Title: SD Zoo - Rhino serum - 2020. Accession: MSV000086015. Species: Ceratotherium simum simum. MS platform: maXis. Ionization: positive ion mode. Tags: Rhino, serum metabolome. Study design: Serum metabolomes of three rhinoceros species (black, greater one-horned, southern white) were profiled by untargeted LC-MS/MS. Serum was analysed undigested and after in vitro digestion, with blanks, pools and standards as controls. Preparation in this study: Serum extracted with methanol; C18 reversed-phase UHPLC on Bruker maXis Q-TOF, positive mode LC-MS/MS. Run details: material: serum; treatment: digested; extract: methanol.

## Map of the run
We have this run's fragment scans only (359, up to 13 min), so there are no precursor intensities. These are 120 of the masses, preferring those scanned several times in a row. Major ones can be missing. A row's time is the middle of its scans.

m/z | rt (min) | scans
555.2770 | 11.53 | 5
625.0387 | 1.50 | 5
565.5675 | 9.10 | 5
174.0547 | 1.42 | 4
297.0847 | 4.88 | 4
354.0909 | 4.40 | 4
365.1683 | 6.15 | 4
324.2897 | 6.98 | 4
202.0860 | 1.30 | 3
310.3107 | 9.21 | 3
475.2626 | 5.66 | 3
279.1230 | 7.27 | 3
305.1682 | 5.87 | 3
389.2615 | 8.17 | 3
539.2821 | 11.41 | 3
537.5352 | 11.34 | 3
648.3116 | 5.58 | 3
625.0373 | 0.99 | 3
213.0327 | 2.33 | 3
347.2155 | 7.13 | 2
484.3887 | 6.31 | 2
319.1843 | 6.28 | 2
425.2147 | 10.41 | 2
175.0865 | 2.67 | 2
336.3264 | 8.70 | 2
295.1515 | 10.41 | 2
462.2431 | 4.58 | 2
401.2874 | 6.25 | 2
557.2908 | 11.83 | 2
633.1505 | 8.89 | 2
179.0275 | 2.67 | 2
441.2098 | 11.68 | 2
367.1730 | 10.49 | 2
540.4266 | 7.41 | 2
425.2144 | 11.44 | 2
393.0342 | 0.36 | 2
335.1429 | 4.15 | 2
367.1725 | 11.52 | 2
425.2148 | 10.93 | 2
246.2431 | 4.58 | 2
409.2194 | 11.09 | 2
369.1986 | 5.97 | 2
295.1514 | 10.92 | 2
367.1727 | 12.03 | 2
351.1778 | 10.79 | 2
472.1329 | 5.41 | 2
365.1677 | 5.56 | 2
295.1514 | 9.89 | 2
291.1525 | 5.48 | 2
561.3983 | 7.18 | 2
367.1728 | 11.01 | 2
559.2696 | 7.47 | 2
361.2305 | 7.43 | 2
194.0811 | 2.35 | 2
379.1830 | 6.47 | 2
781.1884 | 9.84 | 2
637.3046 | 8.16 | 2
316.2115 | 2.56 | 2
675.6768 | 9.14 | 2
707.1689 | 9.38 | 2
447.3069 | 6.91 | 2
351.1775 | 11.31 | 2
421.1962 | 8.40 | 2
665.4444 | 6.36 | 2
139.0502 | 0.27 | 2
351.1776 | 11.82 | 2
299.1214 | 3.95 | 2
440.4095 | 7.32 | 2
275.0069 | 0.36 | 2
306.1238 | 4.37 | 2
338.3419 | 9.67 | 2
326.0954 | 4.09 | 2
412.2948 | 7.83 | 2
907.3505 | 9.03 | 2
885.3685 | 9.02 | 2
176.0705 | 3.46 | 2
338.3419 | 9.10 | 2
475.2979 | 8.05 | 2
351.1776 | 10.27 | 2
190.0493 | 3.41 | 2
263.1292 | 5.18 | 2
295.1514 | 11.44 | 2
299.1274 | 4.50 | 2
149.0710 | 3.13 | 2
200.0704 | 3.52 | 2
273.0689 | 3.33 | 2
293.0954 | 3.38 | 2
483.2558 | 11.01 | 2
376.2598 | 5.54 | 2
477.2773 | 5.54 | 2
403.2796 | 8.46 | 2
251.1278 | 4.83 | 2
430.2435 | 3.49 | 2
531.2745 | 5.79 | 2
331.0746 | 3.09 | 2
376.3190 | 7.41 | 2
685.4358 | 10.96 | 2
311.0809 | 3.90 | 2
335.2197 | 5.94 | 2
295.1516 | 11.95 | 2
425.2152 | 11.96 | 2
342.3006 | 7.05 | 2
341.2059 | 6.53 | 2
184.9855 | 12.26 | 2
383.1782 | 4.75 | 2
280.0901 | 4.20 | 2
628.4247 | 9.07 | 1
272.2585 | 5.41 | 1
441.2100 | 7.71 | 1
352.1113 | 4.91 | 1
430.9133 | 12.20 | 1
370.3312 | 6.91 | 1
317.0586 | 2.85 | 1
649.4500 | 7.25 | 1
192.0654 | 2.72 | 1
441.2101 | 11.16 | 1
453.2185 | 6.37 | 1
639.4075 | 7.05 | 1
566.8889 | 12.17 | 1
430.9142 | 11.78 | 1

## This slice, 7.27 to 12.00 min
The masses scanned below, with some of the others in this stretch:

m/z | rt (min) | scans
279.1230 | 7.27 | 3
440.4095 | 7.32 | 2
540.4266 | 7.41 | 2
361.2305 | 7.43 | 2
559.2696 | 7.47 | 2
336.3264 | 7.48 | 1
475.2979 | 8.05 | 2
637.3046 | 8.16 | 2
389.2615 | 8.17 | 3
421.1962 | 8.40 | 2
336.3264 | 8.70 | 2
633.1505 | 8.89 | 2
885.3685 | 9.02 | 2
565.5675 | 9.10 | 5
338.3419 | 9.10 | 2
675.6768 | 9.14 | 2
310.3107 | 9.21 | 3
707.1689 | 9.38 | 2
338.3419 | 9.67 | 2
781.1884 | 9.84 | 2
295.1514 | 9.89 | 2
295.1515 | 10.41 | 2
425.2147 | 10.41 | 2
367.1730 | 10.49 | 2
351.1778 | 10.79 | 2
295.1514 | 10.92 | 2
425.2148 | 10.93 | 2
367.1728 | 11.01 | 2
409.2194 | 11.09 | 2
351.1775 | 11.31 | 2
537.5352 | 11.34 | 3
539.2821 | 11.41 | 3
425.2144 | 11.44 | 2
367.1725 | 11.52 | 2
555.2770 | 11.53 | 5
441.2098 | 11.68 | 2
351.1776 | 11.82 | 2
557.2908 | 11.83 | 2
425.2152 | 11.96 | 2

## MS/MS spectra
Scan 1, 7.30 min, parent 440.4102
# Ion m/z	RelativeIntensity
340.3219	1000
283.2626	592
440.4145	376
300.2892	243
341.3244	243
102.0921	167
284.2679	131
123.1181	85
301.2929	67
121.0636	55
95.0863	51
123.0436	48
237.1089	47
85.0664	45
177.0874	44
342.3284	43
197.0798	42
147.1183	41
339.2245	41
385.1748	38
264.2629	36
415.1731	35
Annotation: Likely formula C27H53NO3 ([M+H]+, ion C27H54NO3+).
Candidates for C27H53NO3 [M+H]+, with the chance of each:
  CCCCCCCCCCCCCCCC(=O)OCCN1C(C)(C)CC(O)CC1(C)C (in silico) 20%
  something else 80%
Assigned peaks:
  95.0863 C7H11+
  102.0921 C5H12NO+
  123.0436 C7H7O2+
  283.2626 C18H35O2+
  300.2892 C18H38NO2+
  340.3219 C21H42NO2+
  440.4145 C27H54NO3+ (precursor)

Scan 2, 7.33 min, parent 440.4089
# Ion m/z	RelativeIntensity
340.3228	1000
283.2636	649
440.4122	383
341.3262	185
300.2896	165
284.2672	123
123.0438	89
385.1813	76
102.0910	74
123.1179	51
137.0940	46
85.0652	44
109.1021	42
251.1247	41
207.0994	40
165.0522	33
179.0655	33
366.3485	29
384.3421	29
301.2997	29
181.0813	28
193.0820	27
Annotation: Likely formula C27H53NO3 ([M+H]+, ion C27H54NO3+).
Candidates for C27H53NO3 [M+H]+, with the chance of each:
  CCCCCCCCCCCCCCCC(=O)OCCN1C(C)(C)CC(O)CC1(C)C (in silico) 20%
  something else 80%
Assigned peaks:
  85.0652 C5H9O+
  102.0910 C5H12NO+
  109.1021 C8H13+
  123.0438 C7H7O2+
  123.1179 C9H15+
  283.2636 C18H35O2+
  300.2896 C18H38NO2+
  340.3228 C21H42NO2+
  440.4122 C27H54NO3+ (precursor)

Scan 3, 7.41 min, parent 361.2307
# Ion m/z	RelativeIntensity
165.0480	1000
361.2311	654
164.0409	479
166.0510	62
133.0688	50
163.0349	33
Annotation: Tentative formulas, best first: C21H33N2OS+, score 0.18. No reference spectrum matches.

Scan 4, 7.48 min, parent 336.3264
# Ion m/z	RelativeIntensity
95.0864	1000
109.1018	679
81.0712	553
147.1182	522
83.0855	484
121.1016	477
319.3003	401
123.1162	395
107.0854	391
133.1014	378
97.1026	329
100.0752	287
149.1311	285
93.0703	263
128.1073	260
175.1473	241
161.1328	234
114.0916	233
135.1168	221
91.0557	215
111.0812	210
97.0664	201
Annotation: The ion is C22H42NO+.
Assigned peaks:
  83.0855 C6H11+
  93.0703 C7H9+
  95.0864 C7H11+
  100.0752 C5H10NO+
  107.0854 C8H11+
  109.1018 C8H13+
  111.0812 C7H11O+
  114.0916 C6H12NO+
  121.1016 C9H13+
  123.1162 C9H15+
  128.1073 C7H14NO+
  133.1014 C10H13+
  135.1168 C10H15+
  161.1328 C12H17+
  319.3003 C22H39O+ loss of NH3

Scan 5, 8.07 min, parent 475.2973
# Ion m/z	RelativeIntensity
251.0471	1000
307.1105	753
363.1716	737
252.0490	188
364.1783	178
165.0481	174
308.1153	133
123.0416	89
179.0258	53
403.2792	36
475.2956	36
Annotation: Likely formula C28H43O4P ([M+H]+, ion C28H44O4P+). Likely class: Organic phosphoric acids and derivatives.
Assigned peaks:
  251.0471 C12H12O4P+
  307.1105 C16H20O4P+
  363.1716 C20H28O4P+
  475.2956 C28H44O4P+ (precursor)

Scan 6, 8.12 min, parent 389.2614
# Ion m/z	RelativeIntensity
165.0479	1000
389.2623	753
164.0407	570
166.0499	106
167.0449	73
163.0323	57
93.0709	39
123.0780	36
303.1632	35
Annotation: Tentative formulas, best first: C23H37N2OS+, score 0.12. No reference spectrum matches.

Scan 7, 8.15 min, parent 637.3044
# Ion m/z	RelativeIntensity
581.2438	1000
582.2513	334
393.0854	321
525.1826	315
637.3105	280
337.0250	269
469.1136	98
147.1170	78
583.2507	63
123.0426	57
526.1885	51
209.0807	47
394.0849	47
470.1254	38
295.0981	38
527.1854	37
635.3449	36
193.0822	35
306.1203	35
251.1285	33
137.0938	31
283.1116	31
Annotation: Ion formula probably C33H51O8P2+.
Candidates for C33H50O8P2 [M+H]+, with the chance of each:
  CC(C)(C)c1ccc(OP2(=O)OCC3(CO2)COP(=O)(Oc2ccc(C(C)(C)C)cc2C(C)(C)C)OC3)c(C(C)(C)C)c1 47%
  something else 53%
Assigned peaks:
  147.1170 C11H15+
  209.0807 C11H13O4+
  337.0250 C11H15O8P2+
  393.0854 C15H23O8P2+
  525.1826 C25H35O8P2+
  581.2438 C29H43O8P2+ loss of C4H8
  582.2513 C29H44O8P2+•
  637.3105 C33H51O8P2+ (precursor)

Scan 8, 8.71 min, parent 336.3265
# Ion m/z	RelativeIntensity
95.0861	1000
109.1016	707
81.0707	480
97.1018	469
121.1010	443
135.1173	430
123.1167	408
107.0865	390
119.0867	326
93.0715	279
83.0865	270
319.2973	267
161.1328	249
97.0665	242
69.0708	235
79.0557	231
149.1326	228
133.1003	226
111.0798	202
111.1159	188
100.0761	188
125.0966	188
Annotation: Likely formula C22H41NO ([M+H]+, ion C22H42NO+).
Assigned peaks:
  69.0708 C5H9+
  81.0707 C6H9+
  83.0865 C6H11+
  95.0861 C7H11+
  97.1018 C7H13+
  100.0761 C5H10NO+
  107.0865 C8H11+
  109.1016 C8H13+
  111.0798 C7H11O+
  119.0867 C9H11+
  121.1010 C9H13+
  123.1167 C9H15+
  125.0966 C8H13O+
  135.1173 C10H15+
  149.1326 C11H17+
  161.1328 C12H17+

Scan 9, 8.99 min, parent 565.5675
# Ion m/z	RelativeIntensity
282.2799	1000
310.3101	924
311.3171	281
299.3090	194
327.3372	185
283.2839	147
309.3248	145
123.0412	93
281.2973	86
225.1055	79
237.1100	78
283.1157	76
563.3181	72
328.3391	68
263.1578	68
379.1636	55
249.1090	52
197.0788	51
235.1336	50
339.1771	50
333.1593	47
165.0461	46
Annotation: Likely N-[2-(hexadecanoylamino)ethyl]octadecanamide, CCCCCCCCCCCCCCCCCC(=O)NCCNC(=O)CCCCCCCCCCCCCCC or a close isomer (C36H72N2O2, [M+H]+). Likely class: Fatty Acyls. A better scan would help confirm this.
Assigned peaks:
  282.2799 C18H36NO+
  310.3101 C20H40NO+
  327.3372 C20H43N2O+

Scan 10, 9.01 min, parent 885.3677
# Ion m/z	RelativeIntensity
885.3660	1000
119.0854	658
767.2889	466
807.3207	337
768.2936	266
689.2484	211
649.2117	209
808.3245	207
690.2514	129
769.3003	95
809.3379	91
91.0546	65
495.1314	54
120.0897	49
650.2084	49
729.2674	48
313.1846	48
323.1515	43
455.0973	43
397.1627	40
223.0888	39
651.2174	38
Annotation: Tentatively CC(C)(c1ccccc1)c1ccc(OP2(=O)OCC3(CO2)COP(=O)(Oc2ccc(C(C)(C)c4ccccc4)cc2C(C)(C)c2ccccc2)OC3)c(C(C)(C)c2ccccc2)c1 (C53H58O8P2, [M+H]+).
Candidates for C53H58O8P2 [M+H]+, with the chance of each:
  CC(C)(c1ccccc1)c1ccc(OP2(=O)OCC3(CO2)COP(=O)(Oc2ccc(C(C)(C)c4ccccc4)cc2C(C)(C)c2ccccc2)OC3)c(C(C)(C)c2ccccc2)c1 54%
  something else 46%
Assigned peaks:
  91.0546 C7H7+
  119.0854 C9H11+
  649.2117 C35H39O8P2+
  689.2484 C45H38O5P+
  767.2889 C44H49O8P2+
  768.2936 C51H46O3P2+•
  769.3003 C51H47O3P2+
  807.3207 C47H53O8P2+ loss of C6H6
  809.3379 C47H55O8P2+ loss of C6H4
  885.3660 C53H59O8P2+ (precursor)

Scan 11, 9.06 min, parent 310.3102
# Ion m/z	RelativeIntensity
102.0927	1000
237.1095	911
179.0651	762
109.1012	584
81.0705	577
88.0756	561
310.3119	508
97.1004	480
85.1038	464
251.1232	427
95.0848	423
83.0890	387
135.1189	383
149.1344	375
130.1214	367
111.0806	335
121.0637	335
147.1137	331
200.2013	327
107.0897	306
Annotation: Ion formula probably C20H40NO+. A better scan would help confirm this.

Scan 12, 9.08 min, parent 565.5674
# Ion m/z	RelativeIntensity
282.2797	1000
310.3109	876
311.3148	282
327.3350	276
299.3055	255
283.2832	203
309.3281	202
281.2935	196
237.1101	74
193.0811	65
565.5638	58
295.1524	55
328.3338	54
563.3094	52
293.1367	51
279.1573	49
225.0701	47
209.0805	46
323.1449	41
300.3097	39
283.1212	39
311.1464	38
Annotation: Likely N-[2-(hexadecanoylamino)ethyl]octadecanamide, CCCCCCCCCCCCCCCCCC(=O)NCCNC(=O)CCCCCCCCCCCCCCC or a close isomer (C36H72N2O2, [M+H]+). Likely class: Fatty Acyls. A better scan would help confirm this.
Assigned peaks:
  282.2797 C18H36NO+
  299.3055 C18H39N2O+
  309.3281 C20H41N2+
  310.3109 C20H40NO+
  565.5638 C36H73N2O2+ (precursor)

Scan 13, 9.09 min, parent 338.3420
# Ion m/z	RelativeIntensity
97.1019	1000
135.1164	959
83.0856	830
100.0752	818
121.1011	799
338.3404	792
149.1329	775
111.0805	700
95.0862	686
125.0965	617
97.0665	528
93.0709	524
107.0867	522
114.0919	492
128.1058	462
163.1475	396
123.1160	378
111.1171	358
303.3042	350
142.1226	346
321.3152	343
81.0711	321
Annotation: Neutral losses: NH3 to 321.3152. Tentative formulas, best first: C22H44NO+, score 0.86. The first would be C22H43NO as [M+H]+. If C22H44NO+: peaks explained: 321.3152 C22H41O+, 303.3042 C22H39+, 163.1475 C12H19+, 149.1329 C11H17+, 142.1226 C8H16NO+, 135.1164 C10H15+, 125.0965 C8H13O+, 121.1011 C9H13+, 114.0919 C6H12NO+, 111.1171 C8H15+, 111.0805 C7H11O+, 107.0867 C8H11+, 100.0752 C5H10NO+, 97.1019 C7H13+, 95.0862 C7H11+, 93.0709 C7H9+, 83.0856 C6H11+. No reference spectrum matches.

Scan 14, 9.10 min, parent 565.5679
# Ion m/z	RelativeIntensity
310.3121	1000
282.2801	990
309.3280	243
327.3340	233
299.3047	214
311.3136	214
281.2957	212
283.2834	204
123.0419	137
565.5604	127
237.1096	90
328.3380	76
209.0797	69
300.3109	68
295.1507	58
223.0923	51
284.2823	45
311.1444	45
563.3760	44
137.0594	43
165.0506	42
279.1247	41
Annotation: [M+H]+ of C36H72N2O2; a weak lead is N-[2-(hexadecanoylamino)ethyl]octadecanamide, CCCCCCCCCCCCCCCCCC(=O)NCCNC(=O)CCCCCCCCCCCCCCC or something close to it. Likely class: Fatty Acyls. A better scan would help confirm this.
Assigned peaks:
  137.0594 C8H9O2+
  281.2957 C18H37N2+
  282.2801 C18H36NO+
  309.3280 C20H41N2+
  310.3121 C20H40NO+

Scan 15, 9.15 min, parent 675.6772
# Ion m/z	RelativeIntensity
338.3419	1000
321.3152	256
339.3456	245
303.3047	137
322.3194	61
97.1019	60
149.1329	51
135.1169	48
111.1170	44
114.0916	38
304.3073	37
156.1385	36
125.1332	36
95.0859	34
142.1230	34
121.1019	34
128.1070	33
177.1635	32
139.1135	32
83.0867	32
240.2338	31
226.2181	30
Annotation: The ion is C44H87N2O2+.
Assigned peaks:
  97.1019 C7H13+
  111.1170 C8H15+
  135.1169 C10H15+
  149.1329 C11H17+
  303.3047 C22H39+
  321.3152 C22H41O+
  338.3419 C22H44NO+

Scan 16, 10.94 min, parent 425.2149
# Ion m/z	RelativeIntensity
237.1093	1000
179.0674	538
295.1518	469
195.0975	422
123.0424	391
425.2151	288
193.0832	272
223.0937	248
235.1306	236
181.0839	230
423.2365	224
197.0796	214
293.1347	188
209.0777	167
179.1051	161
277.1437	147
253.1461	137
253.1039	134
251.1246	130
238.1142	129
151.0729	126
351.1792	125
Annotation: Likely formula C20H34O8 ([M+Na]+, ion C20H34NaO8+).
Assigned peaks:
  123.0424 C5H8NaO2+
  151.0729 C7H12NaO2+
  179.0674 C8H12NaO3+
  179.1051 C9H16NaO2+
  181.0839 C8H14NaO3+
  193.0832 C9H14NaO3+
  197.0796 C8H14NaO4+
  223.0937 C10H16NaO4+
  235.1306 C12H20NaO3+
  237.1093 C11H18NaO4+
  295.1518 C14H24NaO5+
  351.1792 C17H28NaO6+ loss of C3H6O2
  425.2151 C20H34NaO8+ (precursor)

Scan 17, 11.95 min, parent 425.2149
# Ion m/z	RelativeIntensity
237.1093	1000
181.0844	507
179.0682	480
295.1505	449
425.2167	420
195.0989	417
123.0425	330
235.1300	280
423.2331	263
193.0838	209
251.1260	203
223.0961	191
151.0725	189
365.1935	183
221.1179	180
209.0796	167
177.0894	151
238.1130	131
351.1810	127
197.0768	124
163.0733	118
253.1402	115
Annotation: Likely formula C20H34O8 ([M+Na]+, ion C20H34NaO8+).
Assigned peaks:
  123.0425 C5H8NaO2+
  151.0725 C7H12NaO2+
  163.0733 C8H12NaO2+
  177.0894 C9H14NaO2+
  179.0682 C8H12NaO3+
  181.0844 C8H14NaO3+
  193.0838 C9H14NaO3+
  195.0989 C9H16NaO3+
  209.0796 C9H14NaO4+
  221.1179 C13H17O3+
  223.0961 C12H15O4+
  235.1300 C12H20NaO3+
  237.1093 C11H18NaO4+
  251.1260 C12H20NaO4+
  351.1810 C19H27O6+
  365.1935 C18H30NaO6+ loss of C2H4O2
  425.2167 C20H34NaO8+ (precursor)

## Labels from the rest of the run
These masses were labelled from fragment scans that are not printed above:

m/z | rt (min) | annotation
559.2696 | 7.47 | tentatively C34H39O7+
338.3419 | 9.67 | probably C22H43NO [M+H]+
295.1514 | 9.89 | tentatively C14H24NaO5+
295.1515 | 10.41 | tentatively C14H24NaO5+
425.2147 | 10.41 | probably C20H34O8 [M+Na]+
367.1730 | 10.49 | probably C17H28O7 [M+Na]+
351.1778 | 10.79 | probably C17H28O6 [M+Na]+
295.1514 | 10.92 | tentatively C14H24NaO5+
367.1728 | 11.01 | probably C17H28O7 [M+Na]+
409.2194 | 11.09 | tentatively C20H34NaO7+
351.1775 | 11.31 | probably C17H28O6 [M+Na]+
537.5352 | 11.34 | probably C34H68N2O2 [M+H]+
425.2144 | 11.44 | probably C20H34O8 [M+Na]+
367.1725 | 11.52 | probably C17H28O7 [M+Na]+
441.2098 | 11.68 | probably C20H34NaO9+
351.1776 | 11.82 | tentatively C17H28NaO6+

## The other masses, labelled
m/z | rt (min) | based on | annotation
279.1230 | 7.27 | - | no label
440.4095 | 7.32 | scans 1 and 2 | probably C27H53NO3 [M+H]+
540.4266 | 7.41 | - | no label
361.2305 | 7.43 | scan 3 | no label
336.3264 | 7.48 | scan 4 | C22H42NO+
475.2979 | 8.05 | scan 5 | probably C28H43O4P [M+H]+
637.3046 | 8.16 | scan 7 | tentatively C33H51O8P2+
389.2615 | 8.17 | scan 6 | no label
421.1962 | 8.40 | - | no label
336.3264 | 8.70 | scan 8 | probably C22H41NO [M+H]+
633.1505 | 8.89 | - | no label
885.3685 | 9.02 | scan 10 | tentatively CC(C)(c1ccccc1)c1ccc(OP2(=O)OCC3(CO2)COP(=O)(Oc2ccc(C(C)(C)c4ccccc4)cc2C(C)(C)c2ccccc2)OC3)c(C(C)(C)c2ccccc2)c1, C53H58O8P2 [M+H]+, usually a lab contaminant
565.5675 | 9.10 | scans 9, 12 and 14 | likely N-[2-(hexadecanoylamino)ethyl]octadecanamide or an isomer, C36H72N2O2 [M+H]+, usually a lab contaminant
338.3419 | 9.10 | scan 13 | no label
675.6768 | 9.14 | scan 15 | C44H87N2O2+
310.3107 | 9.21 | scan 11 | tentatively C20H40NO+
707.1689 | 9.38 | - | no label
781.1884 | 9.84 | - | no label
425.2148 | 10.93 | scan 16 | probably C20H34O8 [M+Na]+
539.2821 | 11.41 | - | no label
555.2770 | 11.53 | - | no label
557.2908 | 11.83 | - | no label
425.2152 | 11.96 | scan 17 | probably C20H34O8 [M+Na]+